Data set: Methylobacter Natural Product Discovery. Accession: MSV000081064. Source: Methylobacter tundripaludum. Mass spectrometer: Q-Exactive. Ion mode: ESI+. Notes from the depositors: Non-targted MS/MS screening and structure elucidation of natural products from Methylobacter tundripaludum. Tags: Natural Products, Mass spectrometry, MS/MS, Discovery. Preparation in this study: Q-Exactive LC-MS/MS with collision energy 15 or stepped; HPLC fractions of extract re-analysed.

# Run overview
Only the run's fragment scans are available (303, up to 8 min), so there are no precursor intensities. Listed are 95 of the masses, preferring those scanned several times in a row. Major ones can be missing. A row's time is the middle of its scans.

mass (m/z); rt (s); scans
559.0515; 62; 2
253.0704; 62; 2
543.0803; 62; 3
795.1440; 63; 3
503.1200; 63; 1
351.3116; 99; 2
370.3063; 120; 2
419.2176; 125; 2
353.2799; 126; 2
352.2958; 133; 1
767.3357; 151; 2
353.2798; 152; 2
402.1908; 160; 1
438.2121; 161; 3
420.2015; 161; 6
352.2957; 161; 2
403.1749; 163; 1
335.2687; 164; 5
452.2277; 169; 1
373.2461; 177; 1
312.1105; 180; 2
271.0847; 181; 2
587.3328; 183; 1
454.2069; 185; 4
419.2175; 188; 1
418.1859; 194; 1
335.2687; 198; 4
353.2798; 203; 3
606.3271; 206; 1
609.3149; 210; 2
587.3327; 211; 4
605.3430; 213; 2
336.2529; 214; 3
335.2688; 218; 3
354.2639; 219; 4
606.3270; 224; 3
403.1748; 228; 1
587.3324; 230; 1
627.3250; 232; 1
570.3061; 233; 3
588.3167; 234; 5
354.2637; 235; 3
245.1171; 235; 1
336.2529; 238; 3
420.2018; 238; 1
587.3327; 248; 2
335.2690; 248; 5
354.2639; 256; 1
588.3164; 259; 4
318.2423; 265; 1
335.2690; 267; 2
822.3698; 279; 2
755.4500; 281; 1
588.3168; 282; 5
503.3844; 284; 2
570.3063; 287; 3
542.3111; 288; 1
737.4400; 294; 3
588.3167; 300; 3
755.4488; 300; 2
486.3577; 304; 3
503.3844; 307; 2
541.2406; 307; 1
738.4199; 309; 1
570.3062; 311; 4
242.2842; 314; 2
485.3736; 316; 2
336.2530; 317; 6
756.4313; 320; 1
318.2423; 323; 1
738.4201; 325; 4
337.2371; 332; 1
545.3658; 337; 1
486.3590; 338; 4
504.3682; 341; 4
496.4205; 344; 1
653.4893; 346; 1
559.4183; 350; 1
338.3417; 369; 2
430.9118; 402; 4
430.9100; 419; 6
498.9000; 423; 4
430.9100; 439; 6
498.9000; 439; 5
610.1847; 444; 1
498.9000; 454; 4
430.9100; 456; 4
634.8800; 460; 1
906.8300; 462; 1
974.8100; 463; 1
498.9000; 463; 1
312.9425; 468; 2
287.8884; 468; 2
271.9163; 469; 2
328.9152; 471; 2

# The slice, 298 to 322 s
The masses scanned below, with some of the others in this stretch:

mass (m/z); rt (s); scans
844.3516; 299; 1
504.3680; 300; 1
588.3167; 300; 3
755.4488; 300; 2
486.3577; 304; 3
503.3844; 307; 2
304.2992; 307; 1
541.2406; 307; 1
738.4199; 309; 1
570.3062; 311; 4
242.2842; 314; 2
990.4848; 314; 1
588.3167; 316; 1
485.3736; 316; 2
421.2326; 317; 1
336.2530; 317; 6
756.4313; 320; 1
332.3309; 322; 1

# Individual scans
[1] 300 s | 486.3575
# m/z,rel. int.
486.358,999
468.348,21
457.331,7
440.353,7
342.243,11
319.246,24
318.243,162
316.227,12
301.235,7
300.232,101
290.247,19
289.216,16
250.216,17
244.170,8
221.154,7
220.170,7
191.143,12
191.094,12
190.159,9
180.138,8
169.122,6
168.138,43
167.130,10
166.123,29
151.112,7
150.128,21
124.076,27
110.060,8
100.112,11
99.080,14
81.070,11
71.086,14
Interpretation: Ion formula C30H48NO4+; adduct and structure open.
Annotated peaks: m/z 71.086 C5H11+; m/z 81.070 C6H9+; m/z 99.080 C6H11O+; m/z 100.112 C6H14N+; m/z 110.060 C6H8NO+; m/z 124.076 C7H10NO+; m/z 150.128 C10H16N+; m/z 151.112 C10H15O+; m/z 166.123 C10H16NO+; m/z 169.122 C10H17O2+; m/z 180.138 C11H18NO+; m/z 190.159 C13H20N+; m/z 191.143 C13H19O+; m/z 220.170 C14H22NO+; m/z 221.154 C14H21O2+; m/z 244.170 C16H22NO+; m/z 250.216 C16H28NO+; m/z 289.216 C19H29O2+; m/z 290.247 C19H32NO+; m/z 300.232 C20H30NO+; m/z 316.227 C20H30NO2+; m/z 318.243 C20H32NO2+; m/z 342.243 C22H32NO2+; m/z 440.353 C29H46NO2+; m/z 457.331 C29H45O4+; m/z 468.348 C30H46NO3+; m/z 486.358 C30H48NO4+ precursor

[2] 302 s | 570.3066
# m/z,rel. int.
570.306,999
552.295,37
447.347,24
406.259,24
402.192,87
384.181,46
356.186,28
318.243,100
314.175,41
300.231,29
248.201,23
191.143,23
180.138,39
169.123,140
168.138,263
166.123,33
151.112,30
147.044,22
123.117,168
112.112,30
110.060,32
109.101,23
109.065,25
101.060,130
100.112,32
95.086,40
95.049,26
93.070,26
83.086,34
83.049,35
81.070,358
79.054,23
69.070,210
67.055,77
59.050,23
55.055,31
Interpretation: Tentative composition C32H44NO8+.
Annotated peaks: m/z 55.055 C4H7+; m/z 59.050 C3H7O+; m/z 67.055 C5H7+; m/z 69.070 C5H9+; m/z 79.054 C6H7+; m/z 81.070 C6H9+; m/z 83.049 C5H7O+; m/z 83.086 C6H11+; m/z 93.070 C7H9+; m/z 95.049 C6H7O+; m/z 95.086 C7H11+; m/z 100.112 C6H14N+; m/z 101.060 C5H9O2+; m/z 109.065 C7H9O+; m/z 109.101 C8H13+; m/z 110.060 C6H8NO+; m/z 112.112 C7H14N+; m/z 123.117 C9H15+; m/z 147.044 C9H7O2+; m/z 151.112 C10H15O+; m/z 166.123 C10H16NO+; m/z 169.123 C10H17O2+; m/z 180.138 C11H18NO+; m/z 191.143 C13H19O+; m/z 248.201 C16H26NO+; m/z 300.231 C20H30NO+; m/z 314.175 C19H24NO3+; m/z 318.243 C20H32NO2+; m/z 356.186 C21H26NO4+; m/z 384.181 C22H26NO5+; m/z 402.192 C22H28NO6+; m/z 406.259 C23H36NO5+; m/z 552.295 C32H42NO7+; m/z 570.306 C32H44NO8+ precursor

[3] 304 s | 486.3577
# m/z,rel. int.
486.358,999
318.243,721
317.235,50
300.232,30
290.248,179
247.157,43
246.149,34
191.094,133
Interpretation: Tentative composition C30H48NO4+.
Annotated peaks: m/z 191.094 C11H13NO2+•; m/z 246.149 C15H20NO2+; m/z 290.248 C19H32NO+; m/z 300.232 C20H30NO+; m/z 318.243 C20H32NO2+; m/z 486.358 C30H48NO4+ precursor

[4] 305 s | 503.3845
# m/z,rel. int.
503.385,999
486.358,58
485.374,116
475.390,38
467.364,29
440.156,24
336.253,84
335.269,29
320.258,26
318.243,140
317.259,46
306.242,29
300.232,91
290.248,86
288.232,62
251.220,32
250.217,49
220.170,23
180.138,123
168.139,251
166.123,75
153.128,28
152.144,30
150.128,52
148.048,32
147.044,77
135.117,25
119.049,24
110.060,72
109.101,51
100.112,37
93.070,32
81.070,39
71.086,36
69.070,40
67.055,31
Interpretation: Ion formula C30H51N2O4+; adduct and structure open.
Annotated peaks: m/z 67.055 C5H7+; m/z 69.070 C5H9+; m/z 71.086 C5H11+; m/z 81.070 C6H9+; m/z 93.070 C7H9+; m/z 100.112 C6H14N+; m/z 109.101 C8H13+; m/z 110.060 C6H8NO+; m/z 119.049 C8H7O+; m/z 135.117 C10H15+; m/z 147.044 C9H7O2+; m/z 150.128 C10H16N+; m/z 152.144 C10H18N+; m/z 153.128 C10H17O+; m/z 166.123 C10H16NO+; m/z 180.138 C11H18NO+; m/z 220.170 C14H22NO+; m/z 250.217 C16H28NO+; m/z 288.232 C19H30NO+; m/z 290.248 C19H32NO+; m/z 300.232 C20H30NO+; m/z 306.242 C19H32NO2+; m/z 317.259 C20H33N2O+; m/z 318.243 C20H32NO2+; m/z 320.258 C20H34NO2+; m/z 335.269 C20H35N2O2+; m/z 336.253 C20H34NO3+; m/z 467.364 C30H47N2O2+; m/z 475.390 C29H51N2O3+; m/z 485.374 C30H49N2O3+; m/z 486.358 C30H48NO4+; m/z 503.385 C30H51N2O4+ precursor

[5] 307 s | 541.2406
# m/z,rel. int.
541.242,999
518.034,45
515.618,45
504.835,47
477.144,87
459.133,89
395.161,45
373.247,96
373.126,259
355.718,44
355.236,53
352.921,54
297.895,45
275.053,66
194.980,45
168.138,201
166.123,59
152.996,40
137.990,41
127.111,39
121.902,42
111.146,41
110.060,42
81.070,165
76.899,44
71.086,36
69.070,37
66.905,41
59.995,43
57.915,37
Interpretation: Tentative composition C28H38NaO9+. A better scan would help confirm this.

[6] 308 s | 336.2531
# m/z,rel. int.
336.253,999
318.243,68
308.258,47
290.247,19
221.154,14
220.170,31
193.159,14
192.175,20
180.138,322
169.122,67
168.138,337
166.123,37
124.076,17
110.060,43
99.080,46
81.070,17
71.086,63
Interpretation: Ion formula C20H34NO3+; adduct and structure open.
Annotated peaks: m/z 71.086 C5H11+; m/z 81.070 C6H9+; m/z 99.080 C6H11O+; m/z 110.060 C6H8NO+; m/z 124.076 C7H10NO+; m/z 166.123 C10H16NO+; m/z 169.122 C10H17O2+; m/z 180.138 C11H18NO+; m/z 192.175 C13H22N+; m/z 193.159 C13H21O+; m/z 220.170 C14H22NO+; m/z 221.154 C14H21O2+; m/z 290.247 C19H32NO+; m/z 308.258 C19H34NO2+; m/z 318.243 C20H32NO2+; m/z 336.253 C20H34NO3+ precursor

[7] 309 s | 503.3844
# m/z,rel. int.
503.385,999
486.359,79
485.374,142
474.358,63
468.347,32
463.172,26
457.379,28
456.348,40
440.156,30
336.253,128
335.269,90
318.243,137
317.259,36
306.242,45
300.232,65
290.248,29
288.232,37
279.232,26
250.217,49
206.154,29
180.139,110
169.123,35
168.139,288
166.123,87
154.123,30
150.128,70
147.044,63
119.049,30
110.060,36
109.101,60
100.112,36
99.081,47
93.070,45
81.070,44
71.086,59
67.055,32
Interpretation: Ion formula C30H51N2O4+; adduct and structure open.
Annotated peaks: m/z 67.055 C5H7+; m/z 71.086 C5H11+; m/z 81.070 C6H9+; m/z 93.070 C7H9+; m/z 99.081 C6H11O+; m/z 100.112 C6H14N+; m/z 109.101 C8H13+; m/z 110.060 C6H8NO+; m/z 119.049 C8H7O+; m/z 147.044 C9H7O2+; m/z 150.128 C10H16N+; m/z 154.123 C9H16NO+; m/z 166.123 C10H16NO+; m/z 169.123 C10H17O2+; m/z 180.139 C11H18NO+; m/z 206.154 C13H20NO+; m/z 250.217 C16H28NO+; m/z 279.232 C18H31O2+; m/z 288.232 C19H30NO+; m/z 290.248 C19H32NO+; m/z 300.232 C20H30NO+; m/z 306.242 C19H32NO2+; m/z 317.259 C20H33N2O+; m/z 318.243 C20H32NO2+; m/z 335.269 C20H35N2O2+; m/z 336.253 C20H34NO3+; m/z 456.348 C29H46NO3+; m/z 457.379 C29H49N2O2+; m/z 468.347 C30H46NO3+; m/z 474.358 C29H48NO4+; m/z 485.374 C30H49N2O3+; m/z 486.359 C30H48NO4+; m/z 503.385 C30H51N2O4+ precursor

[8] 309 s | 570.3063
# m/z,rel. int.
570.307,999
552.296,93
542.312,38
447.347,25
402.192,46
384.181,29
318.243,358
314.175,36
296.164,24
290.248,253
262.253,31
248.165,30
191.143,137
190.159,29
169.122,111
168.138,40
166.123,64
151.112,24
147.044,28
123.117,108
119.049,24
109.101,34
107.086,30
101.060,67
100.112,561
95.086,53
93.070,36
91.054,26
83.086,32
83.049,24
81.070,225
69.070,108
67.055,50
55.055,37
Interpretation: Tentative composition C32H44NO8+. A better scan would help confirm this.
Annotated peaks: m/z 55.055 C4H7+; m/z 67.055 C5H7+; m/z 69.070 C5H9+; m/z 81.070 C6H9+; m/z 83.049 C5H7O+; m/z 83.086 C6H11+; m/z 91.054 C7H7+; m/z 93.070 C7H9+; m/z 95.086 C7H11+; m/z 100.112 C6H14N+; m/z 101.060 C5H9O2+; m/z 107.086 C8H11+; m/z 109.101 C8H13+; m/z 119.049 C8H7O+; m/z 123.117 C9H15+; m/z 147.044 C9H7O2+; m/z 151.112 C10H15O+; m/z 166.123 C10H16NO+; m/z 169.122 C10H17O2+; m/z 190.159 C13H20N+; m/z 191.143 C13H19O+; m/z 248.165 C15H22NO2+; m/z 262.253 C18H32N+; m/z 290.248 C19H32NO+; m/z 296.164 C19H22NO2+; m/z 314.175 C19H24NO3+; m/z 318.243 C20H32NO2+; m/z 384.181 C22H26NO5+; m/z 402.192 C22H28NO6+; m/z 542.312 C31H44NO7+; m/z 552.296 C32H42NO7+; m/z 570.307 C32H44NO8+ precursor

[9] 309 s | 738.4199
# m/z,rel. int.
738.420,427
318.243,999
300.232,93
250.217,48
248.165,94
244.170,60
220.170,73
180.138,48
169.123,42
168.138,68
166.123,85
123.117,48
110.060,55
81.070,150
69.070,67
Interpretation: Fragments with one fitting formula: 166.123 C10H16NO+, 110.060 C6H8NO+, 81.070 C6H9+, 69.070 C5H9+. Ranked ion formulas (unconfirmed): C42H60NO10+ 0.45. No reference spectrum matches.

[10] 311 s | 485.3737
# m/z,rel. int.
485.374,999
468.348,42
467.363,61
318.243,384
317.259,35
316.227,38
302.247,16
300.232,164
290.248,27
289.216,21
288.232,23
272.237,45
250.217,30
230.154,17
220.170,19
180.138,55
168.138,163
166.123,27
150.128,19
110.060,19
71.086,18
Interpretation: Ion formula C30H49N2O3+; adduct and structure open.
Annotated peaks: m/z 71.086 C5H11+; m/z 110.060 C6H8NO+; m/z 150.128 C10H16N+; m/z 166.123 C10H16NO+; m/z 180.138 C11H18NO+; m/z 220.170 C14H22NO+; m/z 230.154 C15H20NO+; m/z 250.217 C16H28NO+; m/z 272.237 C19H30N+; m/z 288.232 C19H30NO+; m/z 289.216 C19H29O2+; m/z 290.248 C19H32NO+; m/z 300.232 C20H30NO+; m/z 302.247 C20H32NO+; m/z 316.227 C20H30NO2+; m/z 317.259 C20H33N2O+; m/z 318.243 C20H32NO2+; m/z 467.363 C30H47N2O2+; m/z 468.348 C30H46NO3+; m/z 485.374 C30H49N2O3+ precursor

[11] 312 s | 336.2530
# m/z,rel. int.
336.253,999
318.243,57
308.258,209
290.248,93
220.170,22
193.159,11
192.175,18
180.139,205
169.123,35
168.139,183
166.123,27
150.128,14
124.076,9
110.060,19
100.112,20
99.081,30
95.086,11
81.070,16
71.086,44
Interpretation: Ion formula C20H34NO3+; adduct and structure open.
Annotated peaks: m/z 71.086 C5H11+; m/z 81.070 C6H9+; m/z 95.086 C7H11+; m/z 99.081 C6H11O+; m/z 100.112 C6H14N+; m/z 110.060 C6H8NO+; m/z 124.076 C7H10NO+; m/z 150.128 C10H16N+; m/z 166.123 C10H16NO+; m/z 169.123 C10H17O2+; m/z 180.139 C11H18NO+; m/z 192.175 C13H22N+; m/z 193.159 C13H21O+; m/z 220.170 C14H22NO+; m/z 290.248 C19H32NO+; m/z 308.258 C19H34NO2+; m/z 318.243 C20H32NO2+; m/z 336.253 C20H34NO3+ precursor

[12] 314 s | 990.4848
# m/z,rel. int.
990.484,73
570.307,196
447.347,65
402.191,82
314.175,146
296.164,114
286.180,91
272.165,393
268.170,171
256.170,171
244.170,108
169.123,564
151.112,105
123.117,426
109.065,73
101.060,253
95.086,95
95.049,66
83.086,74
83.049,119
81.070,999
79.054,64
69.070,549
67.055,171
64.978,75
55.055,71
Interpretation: Fragments with one fitting formula: 169.123 C10H17O2+, 151.112 C10H15O+, 123.117 C9H15+, 109.065 C7H9O+, 101.060 C5H9O2+, 95.086 C7H11+, 95.049 C6H7O+, 83.086 C6H11+, 83.049 C5H7O+, 81.070 C6H9+, 79.054 C6H7+, 69.070 C5H9+, 67.055 C5H7+, 55.055 C4H7+. No confident formula. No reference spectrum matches.

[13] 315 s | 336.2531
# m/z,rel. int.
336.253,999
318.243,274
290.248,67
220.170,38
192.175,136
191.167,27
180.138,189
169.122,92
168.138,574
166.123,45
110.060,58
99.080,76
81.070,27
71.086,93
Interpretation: Likely formula C20H33NO3 ([M+H]+, ion C20H34NO3+).
Annotated peaks: m/z 71.086 C5H11+; m/z 81.070 C6H9+; m/z 99.080 C6H11O+; m/z 110.060 C6H8NO+; m/z 166.123 C10H16NO+; m/z 169.122 C10H17O2+; m/z 180.138 C11H18NO+; m/z 192.175 C13H22N+; m/z 220.170 C14H22NO+; m/z 290.248 C19H32NO+; m/z 318.243 C20H32NO2+; m/z 336.253 C20H34NO3+ precursor

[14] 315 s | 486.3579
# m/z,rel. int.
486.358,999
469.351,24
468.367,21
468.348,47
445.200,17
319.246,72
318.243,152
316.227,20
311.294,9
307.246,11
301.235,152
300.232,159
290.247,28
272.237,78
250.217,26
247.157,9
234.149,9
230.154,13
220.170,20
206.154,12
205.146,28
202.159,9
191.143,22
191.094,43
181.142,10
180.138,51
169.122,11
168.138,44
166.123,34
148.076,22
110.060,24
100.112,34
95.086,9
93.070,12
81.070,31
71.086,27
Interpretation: Tentative composition C30H48NO4+.
Annotated peaks: m/z 71.086 C5H11+; m/z 81.070 C6H9+; m/z 93.070 C7H9+; m/z 95.086 C7H11+; m/z 100.112 C6H14N+; m/z 110.060 C6H8NO+; m/z 148.076 C9H10NO+; m/z 166.123 C10H16NO+; m/z 169.122 C10H17O2+; m/z 180.138 C11H18NO+; m/z 191.094 C11H13NO2+•; m/z 191.143 C13H19O+; m/z 202.159 C14H20N+; m/z 205.146 C13H19NO+•; m/z 206.154 C13H20NO+; m/z 220.170 C14H22NO+; m/z 230.154 C15H20NO+; m/z 234.149 C14H20NO2+; m/z 250.217 C16H28NO+; m/z 272.237 C19H30N+; m/z 290.247 C19H32NO+; m/z 300.232 C20H30NO+; m/z 311.294 C20H39O2+; m/z 316.227 C20H30NO2+; m/z 318.243 C20H32NO2+; m/z 468.348 C30H46NO3+; m/z 486.358 C30H48NO4+ precursor

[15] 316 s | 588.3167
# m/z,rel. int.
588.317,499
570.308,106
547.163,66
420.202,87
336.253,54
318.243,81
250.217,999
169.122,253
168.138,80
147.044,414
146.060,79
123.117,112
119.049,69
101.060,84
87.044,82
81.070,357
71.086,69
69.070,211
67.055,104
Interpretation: Tentative composition C32H46NO9+.
Annotated peaks: m/z 67.055 C5H7+; m/z 69.070 C5H9+; m/z 71.086 C5H11+; m/z 81.070 C6H9+; m/z 87.044 C4H7O2+; m/z 101.060 C5H9O2+; m/z 119.049 C8H7O+; m/z 123.117 C9H15+; m/z 146.060 C9H8NO+; m/z 147.044 C9H7O2+; m/z 169.122 C10H17O2+; m/z 250.217 C16H28NO+; m/z 318.243 C20H32NO2+; m/z 336.253 C20H34NO3+; m/z 420.202 C22H30NO7+; m/z 570.308 C32H44NO8+; m/z 588.317 C32H46NO9+ precursor

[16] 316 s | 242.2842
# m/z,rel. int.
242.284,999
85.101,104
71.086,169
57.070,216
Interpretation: Ion formula C16H36N+; adduct and structure open. Class: Organonitrogen compounds.
Annotated peaks: m/z 57.070 C4H9+; m/z 71.086 C5H11+; m/z 85.101 C6H13+; m/z 242.284 C16H36N+ precursor

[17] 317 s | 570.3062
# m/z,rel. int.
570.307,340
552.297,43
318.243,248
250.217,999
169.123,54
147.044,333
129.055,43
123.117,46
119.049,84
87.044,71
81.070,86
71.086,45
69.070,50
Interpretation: Tentative composition C32H44NO8+.
Annotated peaks: m/z 69.070 C5H9+; m/z 71.086 C5H11+; m/z 81.070 C6H9+; m/z 87.044 C4H7O2+; m/z 119.049 C8H7O+; m/z 123.117 C9H15+; m/z 129.055 C6H9O3+; m/z 147.044 C9H7O2+; m/z 169.123 C10H17O2+; m/z 250.217 C16H28NO+; m/z 318.243 C20H32NO2+; m/z 552.297 C32H42NO7+; m/z 570.307 C32H44NO8+ precursor

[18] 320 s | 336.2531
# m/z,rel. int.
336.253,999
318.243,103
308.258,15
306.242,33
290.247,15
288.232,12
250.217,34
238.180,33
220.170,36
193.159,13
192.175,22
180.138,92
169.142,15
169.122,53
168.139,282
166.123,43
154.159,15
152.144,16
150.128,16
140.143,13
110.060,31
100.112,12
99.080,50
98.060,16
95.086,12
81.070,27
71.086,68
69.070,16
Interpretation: Ion formula C20H34NO3+; adduct and structure open.
Annotated peaks: m/z 69.070 C5H9+; m/z 71.086 C5H11+; m/z 81.070 C6H9+; m/z 95.086 C7H11+; m/z 98.060 C5H8NO+; m/z 99.080 C6H11O+; m/z 100.112 C6H14N+; m/z 110.060 C6H8NO+; m/z 140.143 C9H18N+; m/z 150.128 C10H16N+; m/z 152.144 C10H18N+; m/z 154.159 C10H20N+; m/z 166.123 C10H16NO+; m/z 169.122 C10H17O2+; m/z 180.138 C11H18NO+; m/z 192.175 C13H22N+; m/z 193.159 C13H21O+; m/z 220.170 C14H22NO+; m/z 238.180 C14H24NO2+; m/z 250.217 C16H28NO+; m/z 288.232 C19H30NO+; m/z 290.247 C19H32NO+; m/z 306.242 C19H32NO2+; m/z 308.258 C19H34NO2+; m/z 318.243 C20H32NO2+; m/z 336.253 C20H34NO3+ precursor

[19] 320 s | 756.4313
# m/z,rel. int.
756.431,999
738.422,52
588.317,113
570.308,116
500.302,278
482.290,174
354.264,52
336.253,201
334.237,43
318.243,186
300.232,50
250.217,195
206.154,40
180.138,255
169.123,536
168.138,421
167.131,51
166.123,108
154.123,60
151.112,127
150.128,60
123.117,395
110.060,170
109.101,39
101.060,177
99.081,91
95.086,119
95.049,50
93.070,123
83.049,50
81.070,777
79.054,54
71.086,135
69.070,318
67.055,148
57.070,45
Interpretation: Ranked ion formulas (unconfirmed): C42H62NO11+ 0.72. Top candidate: [M+H]+ of C42H61NO11. Assuming C42H62NO11+: assigned ions: 738.422 C42H60NO10+, 588.317 C32H46NO9+, 570.308 C32H44NO8+, 500.302 C29H42NO6+, 482.290 C29H40NO5+, 354.264 C20H36NO4+, 336.253 C20H34NO3+, 334.237 C20H32NO3+, 318.243 C20H32NO2+, 300.232 C20H30NO+, 250.217 C16H28NO+, 206.154 C13H20NO+, 180.138 C11H18NO+, 169.123 C10H17O2+, 166.123 C10H16NO+, 154.123 C9H16NO+, 151.112 C10H15O+, 150.128 C10H16N+, 123.117 C9H15+, 110.060 C6H8NO+, 109.101 C8H13+, 101.060 C5H9O2+, 99.081 C6H11O+, 95.086 C7H11+, 95.049 C6H7O+, 93.070 C7H9+, 83.049 C5H7O+, 81.070 C6H9+, 79.054 C6H7+, 71.086 C5H11+, 69.070 C5H9+, 67.055 C5H7+, 57.070 C4H9+. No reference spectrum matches.

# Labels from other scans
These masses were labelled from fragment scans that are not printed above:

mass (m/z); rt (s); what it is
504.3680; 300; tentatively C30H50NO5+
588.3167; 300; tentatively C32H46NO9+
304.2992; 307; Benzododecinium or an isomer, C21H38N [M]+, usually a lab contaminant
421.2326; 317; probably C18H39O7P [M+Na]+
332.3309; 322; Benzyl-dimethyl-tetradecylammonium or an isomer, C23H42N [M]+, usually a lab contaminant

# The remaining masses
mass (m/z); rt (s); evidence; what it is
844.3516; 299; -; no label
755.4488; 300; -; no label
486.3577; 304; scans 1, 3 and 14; C30H48NO4+
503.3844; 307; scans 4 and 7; C30H51N2O4+
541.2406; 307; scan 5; tentatively C28H38NaO9+
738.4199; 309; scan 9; no label
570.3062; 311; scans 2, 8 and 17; tentatively C32H44NO8+
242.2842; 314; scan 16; C16H36N+
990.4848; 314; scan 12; no label
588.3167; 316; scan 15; tentatively C32H46NO9+
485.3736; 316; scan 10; C30H49N2O3+
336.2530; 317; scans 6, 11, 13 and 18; probably C20H33NO3 [M+H]+
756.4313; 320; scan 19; no label